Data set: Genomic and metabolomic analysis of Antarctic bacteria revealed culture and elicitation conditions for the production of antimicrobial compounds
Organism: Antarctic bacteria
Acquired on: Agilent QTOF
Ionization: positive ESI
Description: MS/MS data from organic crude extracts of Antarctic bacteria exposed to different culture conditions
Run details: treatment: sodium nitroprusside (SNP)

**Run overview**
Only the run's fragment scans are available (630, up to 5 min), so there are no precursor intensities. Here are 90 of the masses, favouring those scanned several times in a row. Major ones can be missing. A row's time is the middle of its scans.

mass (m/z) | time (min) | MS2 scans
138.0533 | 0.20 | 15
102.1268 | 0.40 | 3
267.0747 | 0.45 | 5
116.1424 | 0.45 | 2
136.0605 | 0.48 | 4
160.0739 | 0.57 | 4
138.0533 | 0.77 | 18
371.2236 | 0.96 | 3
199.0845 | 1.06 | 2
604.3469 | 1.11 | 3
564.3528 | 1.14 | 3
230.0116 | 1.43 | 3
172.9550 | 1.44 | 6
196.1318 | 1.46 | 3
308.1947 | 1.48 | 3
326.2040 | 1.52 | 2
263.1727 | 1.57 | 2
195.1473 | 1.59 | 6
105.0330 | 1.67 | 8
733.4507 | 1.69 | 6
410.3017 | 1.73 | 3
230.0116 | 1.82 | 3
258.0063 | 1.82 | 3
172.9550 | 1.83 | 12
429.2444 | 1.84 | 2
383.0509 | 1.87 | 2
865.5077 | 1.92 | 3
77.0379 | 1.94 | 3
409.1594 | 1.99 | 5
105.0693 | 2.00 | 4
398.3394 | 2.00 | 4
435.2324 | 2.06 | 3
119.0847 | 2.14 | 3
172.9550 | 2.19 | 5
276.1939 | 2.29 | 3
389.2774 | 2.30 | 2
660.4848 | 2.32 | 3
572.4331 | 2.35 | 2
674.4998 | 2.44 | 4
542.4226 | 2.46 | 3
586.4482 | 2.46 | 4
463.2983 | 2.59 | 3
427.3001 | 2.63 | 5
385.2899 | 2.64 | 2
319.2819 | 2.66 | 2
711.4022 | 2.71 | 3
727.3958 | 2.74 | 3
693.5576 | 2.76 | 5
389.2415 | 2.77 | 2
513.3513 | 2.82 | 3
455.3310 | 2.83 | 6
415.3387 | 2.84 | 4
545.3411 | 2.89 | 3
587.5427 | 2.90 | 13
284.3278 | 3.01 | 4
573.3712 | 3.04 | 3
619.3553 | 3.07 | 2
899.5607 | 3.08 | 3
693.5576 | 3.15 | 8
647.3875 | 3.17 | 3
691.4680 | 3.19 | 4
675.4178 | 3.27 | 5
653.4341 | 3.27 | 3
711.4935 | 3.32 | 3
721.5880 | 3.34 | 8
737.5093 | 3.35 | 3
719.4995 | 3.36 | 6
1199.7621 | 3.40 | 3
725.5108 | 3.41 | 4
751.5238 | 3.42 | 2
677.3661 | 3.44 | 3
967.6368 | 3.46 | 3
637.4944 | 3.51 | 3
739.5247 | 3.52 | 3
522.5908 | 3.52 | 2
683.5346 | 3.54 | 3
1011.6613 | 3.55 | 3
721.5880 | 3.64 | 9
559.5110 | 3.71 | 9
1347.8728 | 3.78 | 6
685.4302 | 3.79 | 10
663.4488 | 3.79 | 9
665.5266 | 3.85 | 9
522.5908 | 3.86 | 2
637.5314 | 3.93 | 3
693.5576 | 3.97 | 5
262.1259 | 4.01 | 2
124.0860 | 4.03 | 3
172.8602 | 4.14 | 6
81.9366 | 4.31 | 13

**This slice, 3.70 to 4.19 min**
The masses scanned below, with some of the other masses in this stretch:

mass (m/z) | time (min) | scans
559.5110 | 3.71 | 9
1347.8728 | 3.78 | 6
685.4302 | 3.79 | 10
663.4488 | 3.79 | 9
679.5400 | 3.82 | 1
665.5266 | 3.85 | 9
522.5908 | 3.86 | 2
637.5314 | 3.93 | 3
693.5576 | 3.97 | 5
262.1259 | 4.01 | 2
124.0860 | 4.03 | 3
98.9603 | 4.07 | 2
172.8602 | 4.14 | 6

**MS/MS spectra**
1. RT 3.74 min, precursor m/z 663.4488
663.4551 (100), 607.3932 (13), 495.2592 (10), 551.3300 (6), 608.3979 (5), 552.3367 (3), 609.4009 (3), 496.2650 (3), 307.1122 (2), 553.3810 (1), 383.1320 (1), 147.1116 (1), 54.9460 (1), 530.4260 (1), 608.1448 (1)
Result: [M+H]+ of C42H63O4P, probably Tris(2,4-di-tert-butylphenyl)phosphate, CC(C)(C)c1ccc(OP(=O)(Oc2ccc(C(C)(C)C)cc2C(C)(C)C)Oc2ccc(C(C)(C)C)cc2C(C)(C)C)c(C(C)(C)C)c1. Confidence 0.86.
Chance of each structure for C42H63O4P [M+H]+:
86% Tris(2,4-di-tert-butylphenyl)phosphate, CC(C)(C)c1ccc(OP(=O)(Oc2ccc(C(C)(C)C)cc2C(C)(C)C)Oc2ccc(C(C)(C)C)cc2C(C)(C)C)c(C(C)(C)C)c1
14% none of these
Assigned peaks:
307.1122 C23H15O+
495.2592 C30H40O4P+ (loss of C12H24)
551.3300 C34H48O4P+ (loss of C8H16)
553.3810 C35H54O3P+ (loss of C7H10O)
607.3932 C38H56O4P+ (loss of C4H8)
609.4009 C38H58O4P+ (loss of C4H6)
663.4551 precursor

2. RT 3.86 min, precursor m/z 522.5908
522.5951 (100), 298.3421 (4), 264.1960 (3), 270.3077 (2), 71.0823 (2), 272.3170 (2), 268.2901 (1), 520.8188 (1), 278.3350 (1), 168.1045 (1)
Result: Best ion formula, uncertain: C36H76N+. This scan alone may not settle the call.

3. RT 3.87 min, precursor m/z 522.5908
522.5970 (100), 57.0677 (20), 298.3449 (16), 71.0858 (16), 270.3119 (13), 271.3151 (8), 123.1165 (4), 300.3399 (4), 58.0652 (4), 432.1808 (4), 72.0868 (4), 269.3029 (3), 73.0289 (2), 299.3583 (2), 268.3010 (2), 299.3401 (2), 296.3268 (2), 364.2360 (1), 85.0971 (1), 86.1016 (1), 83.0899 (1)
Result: Low-mass fragments fit 73.0289 C3H5O2+, 71.0858 C5H11+, 58.0652 C3H8N+. No formula scored well. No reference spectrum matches.

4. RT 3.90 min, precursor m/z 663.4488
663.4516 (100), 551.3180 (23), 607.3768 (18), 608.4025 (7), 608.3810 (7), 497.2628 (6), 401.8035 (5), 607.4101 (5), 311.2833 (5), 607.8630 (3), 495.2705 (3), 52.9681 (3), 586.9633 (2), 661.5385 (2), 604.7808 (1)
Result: Ion formula C42H64O4P+; adduct and structure open. This scan alone may not settle the call.

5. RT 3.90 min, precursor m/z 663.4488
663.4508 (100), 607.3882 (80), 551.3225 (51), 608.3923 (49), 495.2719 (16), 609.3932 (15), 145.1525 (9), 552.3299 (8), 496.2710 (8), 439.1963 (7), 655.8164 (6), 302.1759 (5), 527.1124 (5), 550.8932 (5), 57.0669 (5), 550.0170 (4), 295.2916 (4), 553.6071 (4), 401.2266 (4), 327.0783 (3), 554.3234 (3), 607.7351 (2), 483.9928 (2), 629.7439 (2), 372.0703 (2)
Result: [M+H]+ of C42H63O4P, probably Tris(2,4-di-tert-butylphenyl)phosphate, CC(C)(C)c1ccc(OP(=O)(Oc2ccc(C(C)(C)C)cc2C(C)(C)C)Oc2ccc(C(C)(C)C)cc2C(C)(C)C)c(C(C)(C)C)c1. Confidence 0.86. Class: Organic phosphoric acids and derivatives.
Chance of each structure for C42H63O4P [M+H]+:
86% Tris(2,4-di-tert-butylphenyl)phosphate, CC(C)(C)c1ccc(OP(=O)(Oc2ccc(C(C)(C)C)cc2C(C)(C)C)Oc2ccc(C(C)(C)C)cc2C(C)(C)C)c(C(C)(C)C)c1
14% none of these
Assigned peaks:
401.2266 C24H34O3P+
551.3225 C34H48O4P+ (loss of C8H16)
607.3882 C38H56O4P+ (loss of C4H8)
663.4508 precursor

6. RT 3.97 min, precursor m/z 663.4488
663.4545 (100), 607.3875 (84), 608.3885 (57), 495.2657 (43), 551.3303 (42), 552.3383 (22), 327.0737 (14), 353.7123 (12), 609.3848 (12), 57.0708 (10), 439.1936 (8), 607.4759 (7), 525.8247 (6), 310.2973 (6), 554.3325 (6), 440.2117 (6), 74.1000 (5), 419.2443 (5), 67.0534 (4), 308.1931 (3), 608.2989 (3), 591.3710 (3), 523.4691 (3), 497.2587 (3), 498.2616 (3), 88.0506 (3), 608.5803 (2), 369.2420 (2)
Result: [M+H]+ of C42H63O4P, probably Tris(2,4-di-tert-butylphenyl)phosphate, CC(C)(C)c1ccc(OP(=O)(Oc2ccc(C(C)(C)C)cc2C(C)(C)C)Oc2ccc(C(C)(C)C)cc2C(C)(C)C)c(C(C)(C)C)c1. Confidence 0.84.
Chance of each structure for C42H63O4P [M+H]+:
84% Tris(2,4-di-tert-butylphenyl)phosphate, CC(C)(C)c1ccc(OP(=O)(Oc2ccc(C(C)(C)C)cc2C(C)(C)C)Oc2ccc(C(C)(C)C)cc2C(C)(C)C)c(C(C)(C)C)c1
16% none of these
Assigned peaks:
57.0708 C4H9+ (piece *C(C)(C)C)
67.0534 C5H7+
327.0737 C18H16O4P+
495.2657 C30H40O4P+ (loss of C12H24)
551.3303 C34H48O4P+ (loss of C8H16)
607.3875 C38H56O4P+ (loss of C4H8)
663.4545 precursor

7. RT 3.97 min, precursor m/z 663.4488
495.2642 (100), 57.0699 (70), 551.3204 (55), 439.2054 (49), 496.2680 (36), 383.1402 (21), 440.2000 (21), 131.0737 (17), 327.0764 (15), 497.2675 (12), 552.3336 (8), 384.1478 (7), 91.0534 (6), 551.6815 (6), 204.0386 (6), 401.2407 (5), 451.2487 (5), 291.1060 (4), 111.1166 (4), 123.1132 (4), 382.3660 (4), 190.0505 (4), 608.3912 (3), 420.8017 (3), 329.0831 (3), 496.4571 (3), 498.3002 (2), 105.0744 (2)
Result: [M+H]+ of C42H63O4P, probably Tris(2,4-di-tert-butylphenyl)phosphate, CC(C)(C)c1ccc(OP(=O)(Oc2ccc(C(C)(C)C)cc2C(C)(C)C)Oc2ccc(C(C)(C)C)cc2C(C)(C)C)c(C(C)(C)C)c1. Confidence 0.79.
Chance of each structure for C42H63O4P [M+H]+:
79% Tris(2,4-di-tert-butylphenyl)phosphate, CC(C)(C)c1ccc(OP(=O)(Oc2ccc(C(C)(C)C)cc2C(C)(C)C)Oc2ccc(C(C)(C)C)cc2C(C)(C)C)c(C(C)(C)C)c1
21% none of these
Assigned peaks:
57.0699 C4H9+ (piece *C(C)(C)C)
91.0534 C7H7+
111.1166 C8H15+
383.1402 C22H24O4P+
439.2054 C26H32O4P+
495.2642 C30H40O4P+ (loss of C12H24)

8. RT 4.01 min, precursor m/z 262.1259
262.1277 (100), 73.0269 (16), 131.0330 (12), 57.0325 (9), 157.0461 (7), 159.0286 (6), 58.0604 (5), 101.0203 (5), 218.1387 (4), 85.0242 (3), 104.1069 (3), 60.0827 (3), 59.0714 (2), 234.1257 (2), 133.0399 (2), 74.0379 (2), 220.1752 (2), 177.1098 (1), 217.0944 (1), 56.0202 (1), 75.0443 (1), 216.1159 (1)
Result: Best ion formula, uncertain: C11H20NO6+. This scan alone may not settle the call. Confidence 0.82.
Assigned peaks:
57.0325 C3H5O+
73.0269 C3H5O2+ (loss of C8H15NO4)
75.0443 C3H7O2+ (loss of C8H13NO4)
104.1069 C5H14NO+ (loss of C6H6O5)
131.0330 C5H7O4+ (loss of C6H13NO2)
159.0286 C6H7O5+ (loss of C5H13NO)
177.1098 C8H17O4+ (loss of C3H3NO2)
218.1387 C10H20NO4+ (loss of CO2)
262.1277 precursor

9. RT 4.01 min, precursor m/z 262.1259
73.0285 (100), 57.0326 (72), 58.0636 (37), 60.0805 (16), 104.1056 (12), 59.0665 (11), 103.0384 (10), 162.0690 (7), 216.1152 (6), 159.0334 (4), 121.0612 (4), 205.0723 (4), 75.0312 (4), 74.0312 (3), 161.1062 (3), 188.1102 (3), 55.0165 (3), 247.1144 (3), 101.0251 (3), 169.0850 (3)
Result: Best ion formula, uncertain: C11H20NO6+. Confidence 0.52.
Assigned peaks:
57.0326 C3H5O+
58.0636 C3H8N+
60.0805 C3H10N+
73.0285 C3H5O2+ (loss of C8H15NO4)
103.0384 C4H7O3+ (loss of C7H13NO3)
104.1056 C5H14NO+ (loss of C6H6O5)

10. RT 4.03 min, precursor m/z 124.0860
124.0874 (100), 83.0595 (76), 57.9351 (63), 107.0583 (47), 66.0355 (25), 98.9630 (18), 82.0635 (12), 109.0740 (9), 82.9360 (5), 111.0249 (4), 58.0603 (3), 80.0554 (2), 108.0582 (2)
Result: Best ion formula, uncertain: C6H10N3+.

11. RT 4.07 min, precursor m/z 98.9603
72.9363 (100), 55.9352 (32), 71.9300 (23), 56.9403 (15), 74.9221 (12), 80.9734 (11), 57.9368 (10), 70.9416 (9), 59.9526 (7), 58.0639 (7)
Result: Reads as inorganic or metal-containing ion. Confidence 0.80.

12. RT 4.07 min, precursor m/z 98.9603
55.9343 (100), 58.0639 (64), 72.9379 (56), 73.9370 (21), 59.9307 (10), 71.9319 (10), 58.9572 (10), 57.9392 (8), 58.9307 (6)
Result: Reads as inorganic or metal-containing ion. This scan alone may not settle the call. Confidence 0.78.

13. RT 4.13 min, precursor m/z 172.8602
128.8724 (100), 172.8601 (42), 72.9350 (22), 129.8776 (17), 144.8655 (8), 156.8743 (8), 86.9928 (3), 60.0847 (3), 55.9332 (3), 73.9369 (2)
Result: Reads as inorganic or metal-containing ion. Confidence 0.80.

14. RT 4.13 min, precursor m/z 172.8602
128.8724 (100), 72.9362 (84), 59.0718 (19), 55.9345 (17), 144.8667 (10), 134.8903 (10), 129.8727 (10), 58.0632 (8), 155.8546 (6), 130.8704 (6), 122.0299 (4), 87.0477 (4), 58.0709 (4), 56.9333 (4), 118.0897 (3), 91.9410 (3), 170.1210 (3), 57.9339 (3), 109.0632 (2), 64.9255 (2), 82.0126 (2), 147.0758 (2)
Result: Reads as inorganic or metal-containing ion. Confidence 0.80.

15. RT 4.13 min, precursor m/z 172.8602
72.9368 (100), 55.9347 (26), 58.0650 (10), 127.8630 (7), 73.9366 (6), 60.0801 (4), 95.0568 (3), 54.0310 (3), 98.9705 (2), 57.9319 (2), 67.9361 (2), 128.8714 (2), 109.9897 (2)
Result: Reads as inorganic or metal-containing ion. Confidence 0.80.

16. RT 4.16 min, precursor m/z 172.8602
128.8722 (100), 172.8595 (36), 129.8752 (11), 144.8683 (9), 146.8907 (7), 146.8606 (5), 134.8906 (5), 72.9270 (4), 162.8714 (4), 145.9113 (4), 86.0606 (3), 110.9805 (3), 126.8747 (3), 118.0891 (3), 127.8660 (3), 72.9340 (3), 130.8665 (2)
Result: Reads as inorganic or metal-containing ion. Confidence 0.80.

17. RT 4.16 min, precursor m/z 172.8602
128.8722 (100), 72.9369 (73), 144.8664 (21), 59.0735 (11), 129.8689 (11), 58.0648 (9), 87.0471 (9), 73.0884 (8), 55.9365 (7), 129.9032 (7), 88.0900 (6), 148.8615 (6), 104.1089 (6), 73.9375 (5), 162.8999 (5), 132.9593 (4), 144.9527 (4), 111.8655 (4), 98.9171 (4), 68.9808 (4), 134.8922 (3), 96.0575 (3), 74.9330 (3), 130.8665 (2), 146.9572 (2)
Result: Reads as inorganic or metal-containing ion. Confidence 0.80.

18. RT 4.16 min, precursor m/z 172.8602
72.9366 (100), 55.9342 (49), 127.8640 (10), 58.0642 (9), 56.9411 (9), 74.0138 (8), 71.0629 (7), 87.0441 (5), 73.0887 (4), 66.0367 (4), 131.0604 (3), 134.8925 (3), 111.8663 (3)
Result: Reads as inorganic or metal-containing ion. Confidence 0.80.

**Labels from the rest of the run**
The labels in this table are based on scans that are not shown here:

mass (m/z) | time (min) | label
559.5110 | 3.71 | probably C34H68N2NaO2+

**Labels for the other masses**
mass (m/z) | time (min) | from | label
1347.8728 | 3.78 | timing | probably [2M+Na]+ of the molecule that gives 663.4488 (likely Tris(2,4-di-tert-butylphenyl)phosphate), usually a lab contaminant
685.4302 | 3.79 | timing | probably [M+Na]+ of the molecule that gives 663.4488 (likely Tris(2,4-di-tert-butylphenyl)phosphate), usually a lab contaminant
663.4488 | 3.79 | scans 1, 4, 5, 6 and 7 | likely Tris(2,4-di-tert-butylphenyl)phosphate, C42H63O4P [M+H]+, usually a lab contaminant
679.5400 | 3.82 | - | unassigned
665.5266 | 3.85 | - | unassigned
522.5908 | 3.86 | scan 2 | tentatively C36H76N+
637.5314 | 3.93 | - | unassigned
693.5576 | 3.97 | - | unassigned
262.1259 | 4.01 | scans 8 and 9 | tentatively C11H20NO6+
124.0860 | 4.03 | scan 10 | tentatively C6H10N3+
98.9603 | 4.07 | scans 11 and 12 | probably an inorganic or metal-containing ion
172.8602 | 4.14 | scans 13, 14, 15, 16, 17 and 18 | probably an inorganic or metal-containing ion

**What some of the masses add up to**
- At 3.79 min, 3 masses probably come from one molecule, likely Tris(2,4-di-tert-butylphenyl)phosphate (C42H63O4P), usually a lab contaminant: 663.4488 [M+H]+, 685.4302 [M+Na]+ and 1347.8728 [2M+Na]+.